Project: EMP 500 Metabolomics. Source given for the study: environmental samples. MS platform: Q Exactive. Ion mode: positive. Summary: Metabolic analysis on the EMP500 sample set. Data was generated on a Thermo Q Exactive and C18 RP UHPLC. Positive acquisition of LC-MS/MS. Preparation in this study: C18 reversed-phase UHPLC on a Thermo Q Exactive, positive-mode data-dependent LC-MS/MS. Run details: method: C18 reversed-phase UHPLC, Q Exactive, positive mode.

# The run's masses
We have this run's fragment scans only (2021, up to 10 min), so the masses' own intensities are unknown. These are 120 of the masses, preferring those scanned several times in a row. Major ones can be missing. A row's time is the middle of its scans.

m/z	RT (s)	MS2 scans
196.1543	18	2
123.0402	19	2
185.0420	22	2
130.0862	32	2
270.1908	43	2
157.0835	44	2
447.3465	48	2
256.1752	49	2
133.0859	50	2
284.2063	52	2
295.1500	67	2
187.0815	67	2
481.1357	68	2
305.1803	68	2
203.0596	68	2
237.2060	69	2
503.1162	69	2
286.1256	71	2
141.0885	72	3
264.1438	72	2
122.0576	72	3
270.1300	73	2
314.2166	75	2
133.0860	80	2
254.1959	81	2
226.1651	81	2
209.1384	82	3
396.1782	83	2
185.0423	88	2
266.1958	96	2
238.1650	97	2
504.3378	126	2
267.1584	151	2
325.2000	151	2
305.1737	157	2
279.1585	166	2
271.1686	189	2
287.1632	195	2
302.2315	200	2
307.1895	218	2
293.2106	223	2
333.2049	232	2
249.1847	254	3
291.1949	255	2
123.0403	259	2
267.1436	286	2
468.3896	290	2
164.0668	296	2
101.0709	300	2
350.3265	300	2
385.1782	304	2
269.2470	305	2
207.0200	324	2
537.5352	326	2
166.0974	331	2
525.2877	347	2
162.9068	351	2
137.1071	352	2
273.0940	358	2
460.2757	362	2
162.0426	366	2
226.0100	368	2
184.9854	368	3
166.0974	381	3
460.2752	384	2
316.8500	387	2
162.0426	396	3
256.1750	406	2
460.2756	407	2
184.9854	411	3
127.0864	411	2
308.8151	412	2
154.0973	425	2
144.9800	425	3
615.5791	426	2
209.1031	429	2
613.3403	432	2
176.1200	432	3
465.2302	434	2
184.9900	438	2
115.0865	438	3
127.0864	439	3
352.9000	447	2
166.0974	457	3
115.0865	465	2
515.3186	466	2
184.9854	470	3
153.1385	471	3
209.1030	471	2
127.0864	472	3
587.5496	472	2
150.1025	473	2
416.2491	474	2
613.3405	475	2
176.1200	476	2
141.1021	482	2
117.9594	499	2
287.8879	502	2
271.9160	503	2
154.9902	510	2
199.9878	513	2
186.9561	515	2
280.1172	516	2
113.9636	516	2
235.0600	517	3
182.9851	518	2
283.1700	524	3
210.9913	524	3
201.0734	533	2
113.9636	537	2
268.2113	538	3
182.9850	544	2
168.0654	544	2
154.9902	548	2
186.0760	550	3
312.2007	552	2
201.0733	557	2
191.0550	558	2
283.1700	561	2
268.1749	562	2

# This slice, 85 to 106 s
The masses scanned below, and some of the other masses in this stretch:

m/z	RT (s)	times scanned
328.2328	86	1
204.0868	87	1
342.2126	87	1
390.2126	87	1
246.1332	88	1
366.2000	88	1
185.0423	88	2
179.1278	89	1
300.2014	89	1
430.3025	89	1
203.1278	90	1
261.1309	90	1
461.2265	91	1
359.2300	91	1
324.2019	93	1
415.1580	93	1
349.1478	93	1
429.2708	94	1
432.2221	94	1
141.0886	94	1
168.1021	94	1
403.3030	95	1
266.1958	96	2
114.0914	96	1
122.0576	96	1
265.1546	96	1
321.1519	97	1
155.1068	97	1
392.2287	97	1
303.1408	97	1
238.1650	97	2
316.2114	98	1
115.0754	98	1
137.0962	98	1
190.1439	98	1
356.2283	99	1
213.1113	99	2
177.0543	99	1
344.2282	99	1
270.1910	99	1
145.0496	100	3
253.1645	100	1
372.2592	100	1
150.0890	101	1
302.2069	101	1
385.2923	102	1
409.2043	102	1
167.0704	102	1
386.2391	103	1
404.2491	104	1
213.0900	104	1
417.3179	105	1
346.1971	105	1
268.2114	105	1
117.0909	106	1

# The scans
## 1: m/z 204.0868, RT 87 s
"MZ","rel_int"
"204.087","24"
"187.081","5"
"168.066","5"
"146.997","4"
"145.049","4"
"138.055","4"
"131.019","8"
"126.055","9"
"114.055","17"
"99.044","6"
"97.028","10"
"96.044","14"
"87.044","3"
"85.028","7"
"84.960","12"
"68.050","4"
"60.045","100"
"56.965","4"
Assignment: Composition C8H14NO5+; not identified further. Confidence 1.00.
Peak assignments:
60.045 C2H6NO+
68.050 C4H6N+
85.028 C4H5O2+
96.044 C5H6NO+
97.028 C5H5O2+
99.044 C5H7O2+
114.055 C5H8NO2+
126.055 C6H8NO2+
138.055 C7H8NO2+
145.049 C6H9O4+
168.066 C8H10NO3+
204.087 C8H14NO5+ precursor

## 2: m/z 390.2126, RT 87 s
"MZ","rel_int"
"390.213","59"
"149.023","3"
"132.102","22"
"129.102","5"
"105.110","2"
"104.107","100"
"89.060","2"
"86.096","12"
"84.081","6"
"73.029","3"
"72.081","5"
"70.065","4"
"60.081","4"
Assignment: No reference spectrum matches. Formula: undetermined. By mass alone: 132.102 C6H14NO2+, 104.107 C5H14NO+, 86.096 C5H12N+, 84.081 C5H10N+, 72.081 C4H10N+.

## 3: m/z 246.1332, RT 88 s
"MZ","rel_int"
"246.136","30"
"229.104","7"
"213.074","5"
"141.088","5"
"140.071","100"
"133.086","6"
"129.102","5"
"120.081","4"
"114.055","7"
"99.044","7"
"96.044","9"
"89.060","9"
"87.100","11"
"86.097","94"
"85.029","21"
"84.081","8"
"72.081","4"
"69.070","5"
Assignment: Composition C11H20NO5+; not identified further. Confidence 0.95.
Peak assignments:
69.070 C5H9+
72.081 C4H10N+
84.081 C5H10N+
85.029 C4H5O2+
86.097 C5H12N+
89.060 C4H9O2+
96.044 C5H6NO+
99.044 C5H7O2+
114.055 C5H8NO2+
120.081 C8H10N+
140.071 C7H10NO2+
246.136 C11H20NO5+ precursor

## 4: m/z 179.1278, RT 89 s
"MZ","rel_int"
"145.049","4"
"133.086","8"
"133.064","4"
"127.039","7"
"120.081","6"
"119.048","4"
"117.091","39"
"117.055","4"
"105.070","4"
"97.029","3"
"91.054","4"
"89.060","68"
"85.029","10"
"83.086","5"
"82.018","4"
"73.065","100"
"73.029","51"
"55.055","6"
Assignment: [M+H]+ of C8H18O4; a weak lead is 2-[2-(2-Ethoxyethoxy)ethoxy]ethanol, CCOCCOCCOCCO or something close to it. Confidence 0.54.
Peak assignments:
55.055 C4H7+
73.029 C3H5O2+
73.065 C4H9O+
83.086 C6H11+
85.029 C4H5O2+
89.060 C4H9O2+
117.091 C6H13O2+
Candidates for C8H18O4 [M+H]+, with the chance of each:
2-[2-(2-Ethoxyethoxy)ethoxy]ethanol, CCOCCOCCOCCO 0.40
something else 0.60

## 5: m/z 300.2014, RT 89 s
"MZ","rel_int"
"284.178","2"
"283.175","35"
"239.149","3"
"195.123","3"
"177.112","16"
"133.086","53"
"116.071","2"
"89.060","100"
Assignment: Best structure, with high confidence: Hexaethylene glycol, OCCOCCOCCOCCOCCOCCO (C12H26O7, [M+NH4]+). Confidence 0.95.
Peak assignments:
89.060 C4H9O2+
283.175 C12H27O7+
Candidates for C12H26O7 [M+NH4]+, with the chance of each:
Hexaethylene glycol, OCCOCCOCCOCCOCCOCCO 0.95
something else 0.05

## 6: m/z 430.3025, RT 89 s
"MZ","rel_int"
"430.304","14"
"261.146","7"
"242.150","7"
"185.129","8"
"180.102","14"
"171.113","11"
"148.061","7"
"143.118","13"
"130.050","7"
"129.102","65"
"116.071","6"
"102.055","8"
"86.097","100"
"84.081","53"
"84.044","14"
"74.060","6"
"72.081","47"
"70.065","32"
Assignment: C20H40N5O5+; most likely C20H39N5O5 as [M+H]+. No structure assigned. Confidence 0.94.
Peak assignments:
70.065 C4H8N+
72.081 C4H10N+
74.060 C3H8NO+
84.044 C4H6NO+
84.081 C5H10N+
86.097 C5H12N+
102.055 C4H8NO2+
116.071 C5H10NO2+
129.102 C6H13N2O+
130.050 C5H8NO3+
143.118 C7H15N2O+
148.061 C5H10NO4+
171.113 C8H15N2O2+
180.102 C10H14NO2+
185.129 C9H17N2O2+
242.150 C11H20N3O3+
261.146 C11H21N2O5+
430.304 C20H40N5O5+ precursor

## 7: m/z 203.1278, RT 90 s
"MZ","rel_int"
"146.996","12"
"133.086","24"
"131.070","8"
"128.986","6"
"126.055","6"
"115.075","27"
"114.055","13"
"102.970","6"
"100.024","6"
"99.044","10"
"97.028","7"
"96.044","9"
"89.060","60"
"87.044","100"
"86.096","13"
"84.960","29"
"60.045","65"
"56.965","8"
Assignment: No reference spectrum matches. Formula: undetermined. By mass alone: 131.070 C6H11O3+, 115.075 C6H11O2+, 99.044 C5H7O2+, 89.060 C4H9O2+, 87.044 C4H7O2+, 86.096 C5H12N+.

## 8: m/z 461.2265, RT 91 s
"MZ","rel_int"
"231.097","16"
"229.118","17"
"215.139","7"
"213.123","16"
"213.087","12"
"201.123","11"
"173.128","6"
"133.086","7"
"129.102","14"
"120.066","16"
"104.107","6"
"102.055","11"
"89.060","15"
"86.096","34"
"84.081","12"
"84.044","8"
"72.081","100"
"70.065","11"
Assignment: Composition C19H33N4O9+; not identified further. Confidence 1.00.
Peak assignments:
70.065 C4H8N+
72.081 C4H10N+
84.044 C4H6NO+
84.081 C5H10N+
86.096 C5H12N+
89.060 C4H9O2+
102.055 C4H8NO2+
104.107 C5H14NO+
120.066 C4H10NO3+
129.102 C6H13N2O+
173.128 C8H17N2O2+
201.123 C9H17N2O3+
213.087 C9H13N2O4+
213.123 C10H17N2O3+
215.139 C10H19N2O3+
229.118 C10H17N2O4+
231.097 C9H15N2O5+

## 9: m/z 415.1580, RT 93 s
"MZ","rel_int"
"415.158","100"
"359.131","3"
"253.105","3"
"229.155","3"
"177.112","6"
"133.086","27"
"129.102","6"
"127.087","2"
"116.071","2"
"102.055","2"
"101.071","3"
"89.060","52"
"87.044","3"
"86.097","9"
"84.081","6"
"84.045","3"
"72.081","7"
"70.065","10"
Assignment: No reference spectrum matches. Formula: undetermined. By mass alone: 101.071 C4H9N2O+, 89.060 C4H9O2+, 87.044 C4H7O2+, 86.097 C5H12N+, 84.081 C5H10N+, 84.045 C4H6NO+, 72.081 C4H10N+, 70.065 C4H8N+.

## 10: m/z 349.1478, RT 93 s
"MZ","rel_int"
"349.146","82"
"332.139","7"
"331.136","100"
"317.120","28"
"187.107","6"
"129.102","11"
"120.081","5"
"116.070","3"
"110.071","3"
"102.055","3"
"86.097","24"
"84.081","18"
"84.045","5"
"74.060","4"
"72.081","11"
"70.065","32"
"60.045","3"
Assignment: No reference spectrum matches. Ranked ion formulas (unconfirmed): C14H22N4NaO5+ 0.12. By mass alone: 120.081 C8H10N+, 86.097 C5H12N+, 84.081 C5H10N+, 72.081 C4H10N+, 70.065 C4H8N+.

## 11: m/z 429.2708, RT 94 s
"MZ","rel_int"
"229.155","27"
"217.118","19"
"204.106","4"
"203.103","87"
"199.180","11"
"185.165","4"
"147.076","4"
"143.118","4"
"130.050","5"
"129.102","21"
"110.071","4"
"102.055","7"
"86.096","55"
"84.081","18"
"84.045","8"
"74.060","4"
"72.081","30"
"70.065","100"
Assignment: C20H37N4O6+; most likely C20H36N4O6 as [M+H]+. No structure assigned. Confidence 0.87.
Peak assignments:
70.065 C4H8N+
72.081 C4H10N+
84.045 C4H6NO+
84.081 C5H10N+
86.096 C5H12N+
102.055 C4H8NO2+
110.071 C5H8N3+
129.102 C6H13N2O+
130.050 C5H8NO3+
199.180 C11H23N2O+
203.103 C8H15N2O4+
217.118 C9H17N2O4+
229.155 C11H21N2O3+

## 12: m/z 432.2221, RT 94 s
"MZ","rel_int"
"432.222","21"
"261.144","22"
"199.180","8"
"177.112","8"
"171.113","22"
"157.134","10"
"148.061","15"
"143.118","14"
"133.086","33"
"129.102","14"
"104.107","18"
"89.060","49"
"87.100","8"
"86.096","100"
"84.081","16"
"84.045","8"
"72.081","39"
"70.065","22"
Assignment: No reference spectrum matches. Formula: undetermined. By mass alone: 157.134 C8H17N2O+, 104.107 C5H14NO+, 89.060 C4H9O2+, 86.096 C5H12N+, 84.081 C5H10N+, 84.045 C4H6NO+, 72.081 C4H10N+, 70.065 C4H8N+.

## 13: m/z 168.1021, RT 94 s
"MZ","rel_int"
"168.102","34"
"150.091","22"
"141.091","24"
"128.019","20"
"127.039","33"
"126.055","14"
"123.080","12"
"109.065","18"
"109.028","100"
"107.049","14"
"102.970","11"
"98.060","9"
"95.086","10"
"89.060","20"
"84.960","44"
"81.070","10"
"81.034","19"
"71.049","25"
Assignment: Best ion formula, uncertain: C9H14NO2+. Confidence 0.63.
Peak assignments:
71.049 C4H7O+
81.034 C5H5O+
81.070 C6H9+
95.086 C7H11+
98.060 C5H8NO+
107.049 C7H7O+
109.028 C6H5O2+
109.065 C7H9O+
123.080 C8H11O+
126.055 C6H8NO2+
141.091 C8H13O2+
150.091 C9H12NO+
168.102 C9H14NO2+ precursor

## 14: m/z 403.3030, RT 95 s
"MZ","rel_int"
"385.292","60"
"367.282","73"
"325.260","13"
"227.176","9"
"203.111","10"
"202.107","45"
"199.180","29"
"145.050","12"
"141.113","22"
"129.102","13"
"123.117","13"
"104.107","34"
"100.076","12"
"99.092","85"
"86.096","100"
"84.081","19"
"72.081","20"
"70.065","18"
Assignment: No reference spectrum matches. Ranked ion formulas (unconfirmed): C18H39N6O4+ 0.66. Top candidate: [M+H]+ of C18H38N6O4. If C18H39N6O4+: fragment formulas: 385.292 C18H37N6O3+, 367.282 C18H35N6O2+, 325.260 C17H33N4O2+, 227.176 C12H23N2O2+, 202.107 C9H16NO4+, 199.180 C11H23N2O+, 145.050 C6H9O4+, 141.113 C6H13N4+, 129.102 C6H13N2O+, 123.117 C9H15+, 104.107 C5H14NO+, 100.076 C5H10NO+, 99.092 C5H11N2+, 86.096 C5H12N+, 84.081 C5H10N+, 72.081 C4H10N+, 70.065 C4H8N+. Mass differences fit H2O to 385.292, 2 H2O to 367.282.

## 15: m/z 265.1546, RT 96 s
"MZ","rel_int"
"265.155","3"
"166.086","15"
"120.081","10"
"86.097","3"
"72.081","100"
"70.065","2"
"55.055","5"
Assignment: Level 2: Valylphenylalanine | C14H20N2O3 | [M+H]+ | CC(C)C(N)C(=O)NC(Cc1ccccc1)C(=O)O.
Peak assignments:
55.055 C4H7+
70.065 C4H8N+
72.081 C4H10N+ valine immonium
86.097 C5H12N+
120.081 C8H10N+ phenylalanine immonium
166.086 C9H12NO2+
265.155 C14H21N2O3+ precursor

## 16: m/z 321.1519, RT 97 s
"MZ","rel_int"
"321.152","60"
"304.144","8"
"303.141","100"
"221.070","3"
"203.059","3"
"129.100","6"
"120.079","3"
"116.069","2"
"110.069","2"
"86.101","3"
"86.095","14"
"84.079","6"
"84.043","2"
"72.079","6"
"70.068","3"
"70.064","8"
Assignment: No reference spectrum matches. Formula: undetermined. Mass differences fit H2O to 303.141.

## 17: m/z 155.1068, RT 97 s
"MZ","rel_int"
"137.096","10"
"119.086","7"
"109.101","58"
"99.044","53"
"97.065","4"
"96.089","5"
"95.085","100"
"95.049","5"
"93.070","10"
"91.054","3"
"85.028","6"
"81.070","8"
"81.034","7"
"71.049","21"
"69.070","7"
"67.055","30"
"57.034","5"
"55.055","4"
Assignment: Composition C9H15O2+; not identified further. Confidence 1.00.
Peak assignments:
55.055 C4H7+
57.034 C3H5O+
67.055 C5H7+
69.070 C5H9+
71.049 C4H7O+
81.034 C5H5O+
81.070 C6H9+
85.028 C4H5O2+
93.070 C7H9+
95.049 C6H7O+
95.085 C7H11+
97.065 C6H9O+
99.044 C5H7O2+
109.101 C8H13+
119.086 C9H11+
137.096 C9H13O+

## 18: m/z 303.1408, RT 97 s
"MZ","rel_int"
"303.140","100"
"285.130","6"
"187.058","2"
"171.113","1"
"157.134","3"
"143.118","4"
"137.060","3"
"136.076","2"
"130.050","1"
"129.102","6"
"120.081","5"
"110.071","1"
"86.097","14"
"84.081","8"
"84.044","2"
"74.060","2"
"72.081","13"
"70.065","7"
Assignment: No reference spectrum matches. Ranked ion formulas (unconfirmed): C10H19N6O5+ 0.88. Top candidate: [M+H]+ of C10H18N6O5. If C10H19N6O5+: peaks explained: 285.130 C10H17N6O4+, 171.113 C8H15N2O2+, 157.134 C8H17N2O+, 143.118 C7H15N2O+, 130.050 C5H8NO3+, 129.102 C6H13N2O+, 110.071 C5H8N3+, 86.097 C5H12N+, 84.081 C5H10N+, 84.044 C4H6NO+, 74.060 C3H8NO+, 72.081 C4H10N+, 70.065 C4H8N+. Mass differences fit H2O to 285.130.

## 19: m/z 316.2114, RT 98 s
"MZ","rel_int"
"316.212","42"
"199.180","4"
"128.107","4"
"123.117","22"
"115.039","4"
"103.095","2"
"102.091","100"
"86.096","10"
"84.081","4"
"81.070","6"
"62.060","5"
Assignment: C16H30NO5+; most likely C16H29NO5 as [M+H]+. No structure assigned. Confidence 0.90.
Peak assignments:
62.060 C2H8NO+
81.070 C6H9+
86.096 C5H12N+
102.091 C5H12NO+
115.039 C5H7O3+
123.117 C9H15+
316.212 C16H30NO5+ precursor
Candidates for C16H29NO5 [M+H]+, with the chance of each:
COC(=O)CCC(=O)OCCN1C(C)(C)CC(O)CC1(C)C 0.11
CC1(C)CC(OC(=O)CCCC(=O)O)CC(C)(C)N1CCO (in silico) 0.03
COC(=O)CCC(=O)OC1CC(C)(C)N(CCO)C(C)(C)C1 (in silico) 0.03
something else 0.83

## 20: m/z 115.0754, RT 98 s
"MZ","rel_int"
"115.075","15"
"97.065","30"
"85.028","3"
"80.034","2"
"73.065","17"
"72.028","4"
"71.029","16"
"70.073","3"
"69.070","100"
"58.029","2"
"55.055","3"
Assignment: Composition C6H11O2+; not identified further. Confidence 1.00. Likely class: Lactones.
Peak assignments:
69.070 C5H9+
73.065 C4H9O+
97.065 C6H9O+
115.075 C6H11O2+ precursor

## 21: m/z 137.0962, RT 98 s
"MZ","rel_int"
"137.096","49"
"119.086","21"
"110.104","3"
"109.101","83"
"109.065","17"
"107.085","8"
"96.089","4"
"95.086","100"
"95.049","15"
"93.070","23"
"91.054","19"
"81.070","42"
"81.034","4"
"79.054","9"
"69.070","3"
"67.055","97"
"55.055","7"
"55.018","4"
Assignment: Composition C9H13O+; not identified further. Confidence 1.00.
Peak assignments:
55.055 C4H7+
67.055 C5H7+
79.054 C6H7+
81.070 C6H9+
91.054 C7H7+
93.070 C7H9+
95.049 C6H7O+
95.086 C7H11+
107.085 C8H11+
109.065 C7H9O+
109.101 C8H13+
119.086 C9H11+
137.096 C9H13O+ precursor

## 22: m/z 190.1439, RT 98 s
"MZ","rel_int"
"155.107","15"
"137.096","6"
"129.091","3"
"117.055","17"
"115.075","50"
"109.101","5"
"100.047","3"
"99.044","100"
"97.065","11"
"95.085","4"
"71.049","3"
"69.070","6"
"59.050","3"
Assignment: Composition C9H20NO3+; not identified further. Confidence 1.00.
Peak assignments:
69.070 C5H9+
95.085 C7H11+
97.065 C6H9O+
99.044 C5H7O2+
109.101 C8H13+
115.075 C6H11O2+
117.055 C5H9O3+
137.096 C9H13O+
155.107 C9H15O2+

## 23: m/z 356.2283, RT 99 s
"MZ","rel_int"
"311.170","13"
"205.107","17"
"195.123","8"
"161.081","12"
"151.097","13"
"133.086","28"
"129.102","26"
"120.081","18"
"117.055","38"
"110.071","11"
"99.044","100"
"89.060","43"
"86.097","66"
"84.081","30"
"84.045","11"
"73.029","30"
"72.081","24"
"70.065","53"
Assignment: Best ion formula, uncertain: C15H34NO8+. A better scan would help confirm this. Confidence 0.87.
Peak assignments:
73.029 C3H5O2+
89.060 C4H9O2+
99.044 C5H7O2+
117.055 C5H9O3+
151.097 C6H15O4+
161.081 C7H13O4+
195.123 C8H19O5+
311.170 C13H27O8+

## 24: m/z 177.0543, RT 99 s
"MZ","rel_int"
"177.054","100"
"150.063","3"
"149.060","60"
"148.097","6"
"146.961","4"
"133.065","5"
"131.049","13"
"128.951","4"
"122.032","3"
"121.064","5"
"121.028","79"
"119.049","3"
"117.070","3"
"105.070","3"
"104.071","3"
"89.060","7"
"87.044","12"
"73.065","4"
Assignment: Composition C10H9O3+; not identified further. Confidence 1.00.
Peak assignments:
119.049 C8H7O+
121.028 C7H5O2+
121.064 C8H9O+
131.049 C9H7O+
133.065 C9H9O+
149.060 C9H9O2+
177.054 C10H9O3+ precursor
Candidates for C10H10O4 [M+H-H2O]+, with the chance of each:
4-(4-hydroxyphenyl)-4-oxobutanoic acid, O=C(O)CCC(=O)c1ccc(O)cc1 0.16
something else 0.84

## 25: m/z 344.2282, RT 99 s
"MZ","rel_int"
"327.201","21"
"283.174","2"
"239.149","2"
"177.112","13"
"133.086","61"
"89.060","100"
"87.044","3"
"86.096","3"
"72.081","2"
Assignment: Best structure, with high confidence: heptaethylene glycol, OCCOCCOCCOCCOCCOCCOCCO (C14H30O8, [M+NH4]+). Confidence 0.96.
Peak assignments:
89.060 C4H9O2+
177.112 C8H17O4+
327.201 C14H31O8+
Candidates for C14H30O8 [M+NH4]+, with the chance of each:
heptaethylene glycol, OCCOCCOCCOCCOCCOCCOCCO 0.96
something else 0.04

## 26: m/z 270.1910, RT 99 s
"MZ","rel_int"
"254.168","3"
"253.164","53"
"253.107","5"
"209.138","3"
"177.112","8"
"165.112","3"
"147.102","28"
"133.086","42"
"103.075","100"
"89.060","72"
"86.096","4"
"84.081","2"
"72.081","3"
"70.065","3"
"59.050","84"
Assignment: Best structure, with high confidence: 2,5,8,11,14-Pentaoxahexadecan-16-ol, COCCOCCOCCOCCOCCO (C11H24O6, [M+NH4]+). Confidence 0.91.
Peak assignments:
59.050 C3H7O+
89.060 C4H9O2+
103.075 C5H11O2+
147.102 C7H15O3+
177.112 C8H17O4+
253.164 C11H25O6+
Candidates for C11H24O6 [M+NH4]+, with the chance of each:
2,5,8,11,14-Pentaoxahexadecan-16-ol, COCCOCCOCCOCCOCCO 0.91
something else 0.09

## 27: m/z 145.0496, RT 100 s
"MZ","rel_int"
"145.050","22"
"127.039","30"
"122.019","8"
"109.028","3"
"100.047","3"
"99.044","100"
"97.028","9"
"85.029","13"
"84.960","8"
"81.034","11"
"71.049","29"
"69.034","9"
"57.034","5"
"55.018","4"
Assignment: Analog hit: Monomethyl glutaric acid | COC(=O)CCCC(=O)O | [M+H-H2O]+ | delta +15.9949 | +O. Ion formula C6H9O4+. Suggests an extra oxygen (hydroxylated or oxidized form). The link is tentative.
Peak assignments:
55.018 C3H3O+
57.034 C3H5O+
69.034 C4H5O+
71.049 C4H7O+
81.034 C5H5O+
85.029 C4H5O2+
97.028 C5H5O2+
99.044 C5H7O2+
127.039 C6H7O3+
145.050 C6H9O4+ precursor

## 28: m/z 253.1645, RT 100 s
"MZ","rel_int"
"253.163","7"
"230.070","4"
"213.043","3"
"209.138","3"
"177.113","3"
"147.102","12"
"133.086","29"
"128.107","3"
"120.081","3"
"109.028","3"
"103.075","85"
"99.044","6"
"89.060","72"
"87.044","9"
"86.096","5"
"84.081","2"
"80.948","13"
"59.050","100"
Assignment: Appears at about the same time as scan 26, and together they fit one molecule, C11H24O6, as [M+NH4]+ there and [M+H]+ here. So this ion is probably C11H25O6+.
Peak assignments:
59.050 C3H7O+
87.044 C4H7O2+
89.060 C4H9O2+
99.044 C5H7O2+
103.075 C5H11O2+
147.102 C7H15O3+
253.163 C11H25O6+ precursor

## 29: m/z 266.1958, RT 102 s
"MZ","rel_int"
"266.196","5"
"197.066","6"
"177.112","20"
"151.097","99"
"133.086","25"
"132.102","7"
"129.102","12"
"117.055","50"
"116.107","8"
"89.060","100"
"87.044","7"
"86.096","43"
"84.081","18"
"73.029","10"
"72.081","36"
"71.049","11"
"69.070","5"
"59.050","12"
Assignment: Composition C12H28NO5+; not identified further. Confidence 0.93.
Peak assignments:
59.050 C3H7O+
69.070 C5H9+
71.049 C4H7O+
73.029 C3H5O2+
87.044 C4H7O2+
89.060 C4H9O2+
117.055 C5H9O3+
151.097 C6H15O4+
177.112 C8H17O4+
266.196 C12H28NO5+ precursor

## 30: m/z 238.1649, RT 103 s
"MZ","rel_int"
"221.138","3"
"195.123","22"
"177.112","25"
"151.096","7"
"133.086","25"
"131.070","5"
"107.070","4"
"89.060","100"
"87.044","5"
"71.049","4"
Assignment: Composition C10H24NO5+; not identified further. Confidence 1.00.
Peak assignments:
87.044 C4H7O2+
89.060 C4H9O2+
107.070 C4H11O3+
151.096 C6H15O4+
177.112 C8H17O4+
195.123 C8H19O5+

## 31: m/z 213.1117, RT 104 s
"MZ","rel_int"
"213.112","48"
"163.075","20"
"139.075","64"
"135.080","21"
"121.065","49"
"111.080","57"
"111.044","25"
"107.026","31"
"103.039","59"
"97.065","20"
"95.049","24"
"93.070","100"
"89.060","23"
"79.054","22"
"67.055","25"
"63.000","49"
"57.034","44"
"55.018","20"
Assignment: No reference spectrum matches. Formula: undetermined. Mass differences fit C6H10O4 to 67.055. By mass alone: 121.065 C8H9O+, 111.080 C7H11O+, 111.044 C6H7O2+, 103.039 C4H7O3+, 97.065 C6H9O+, 95.049 C6H7O+, 93.070 C7H9+, 89.060 C4H9O2+, 79.054 C6H7+, 67.055 C5H7+, 57.034 C3H5O+, 55.018 C3H3O+.

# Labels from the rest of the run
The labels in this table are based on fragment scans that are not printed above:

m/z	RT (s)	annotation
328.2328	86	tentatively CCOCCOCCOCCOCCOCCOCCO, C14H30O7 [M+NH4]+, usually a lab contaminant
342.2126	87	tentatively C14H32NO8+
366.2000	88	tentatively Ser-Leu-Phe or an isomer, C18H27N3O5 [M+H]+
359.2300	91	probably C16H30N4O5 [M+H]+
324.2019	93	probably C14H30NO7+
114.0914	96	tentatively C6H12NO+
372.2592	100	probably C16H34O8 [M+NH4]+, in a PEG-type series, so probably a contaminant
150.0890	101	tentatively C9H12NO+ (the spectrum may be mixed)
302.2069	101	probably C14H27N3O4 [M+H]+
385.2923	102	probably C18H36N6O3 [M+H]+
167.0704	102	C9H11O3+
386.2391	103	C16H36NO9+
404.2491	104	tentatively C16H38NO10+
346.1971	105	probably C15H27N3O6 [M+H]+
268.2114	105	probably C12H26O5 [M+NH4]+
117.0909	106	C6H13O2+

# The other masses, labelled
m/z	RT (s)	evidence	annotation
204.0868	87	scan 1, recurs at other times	C8H14NO5+ (perhaps background, or a peak's tail)
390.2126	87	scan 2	not assigned
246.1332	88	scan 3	C11H20NO5+
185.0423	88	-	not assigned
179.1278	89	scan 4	tentatively 2-[2-(2-Ethoxyethoxy)ethoxy]ethanol or an isomer, C8H18O4 [M+H]+, usually a lab contaminant
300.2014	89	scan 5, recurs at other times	Hexaethylene glycol, C12H26O7 [M+NH4]+, usually a lab contaminant (perhaps background, or a peak's tail)
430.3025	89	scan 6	probably C20H39N5O5 [M+H]+
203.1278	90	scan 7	not assigned
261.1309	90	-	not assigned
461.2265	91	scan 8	C19H33N4O9+
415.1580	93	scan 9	not assigned
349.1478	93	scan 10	not assigned
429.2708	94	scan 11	probably C20H36N4O6 [M+H]+
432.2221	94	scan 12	not assigned
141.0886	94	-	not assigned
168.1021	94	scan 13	tentatively C9H14NO2+
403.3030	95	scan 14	not assigned
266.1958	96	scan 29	C12H28NO5+
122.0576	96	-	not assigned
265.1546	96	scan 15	putatively Valylphenylalanine, C14H20N2O3 [M+H]+
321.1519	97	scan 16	not assigned
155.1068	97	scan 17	C9H15O2+
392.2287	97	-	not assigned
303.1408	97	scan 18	not assigned
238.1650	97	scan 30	C10H24NO5+, in a PEG-type series, so probably a contaminant
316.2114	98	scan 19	probably C16H29NO5 [M+H]+
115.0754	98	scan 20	C6H11O2+
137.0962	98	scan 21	C9H13O+
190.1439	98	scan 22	C9H20NO3+
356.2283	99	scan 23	tentatively C15H34NO8+
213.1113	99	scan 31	not assigned
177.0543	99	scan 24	C10H9O3+
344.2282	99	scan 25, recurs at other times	heptaethylene glycol, C14H30O8 [M+NH4]+, usually a lab contaminant (perhaps background, or a peak's tail)
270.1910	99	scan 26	2,5,8,11,14-Pentaoxahexadecan-16-ol, C11H24O6 [M+NH4]+, usually a lab contaminant
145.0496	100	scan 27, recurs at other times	C6H9O4+ (perhaps background, or a peak's tail)
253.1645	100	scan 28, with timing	probably [M+H]+ of the molecule that gives 270.1910 (2,5,8,11,14-Pentaoxahexadecan-16-ol), usually a lab contaminant
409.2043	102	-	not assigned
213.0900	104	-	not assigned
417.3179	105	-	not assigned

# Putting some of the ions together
- At 99 s, 2 masses probably come from one molecule, 2,5,8,11,14-Pentaoxahexadecan-16-ol (C11H24O6), usually a lab contaminant: 270.1910 [M+NH4]+ and 253.1645 [M+H]+.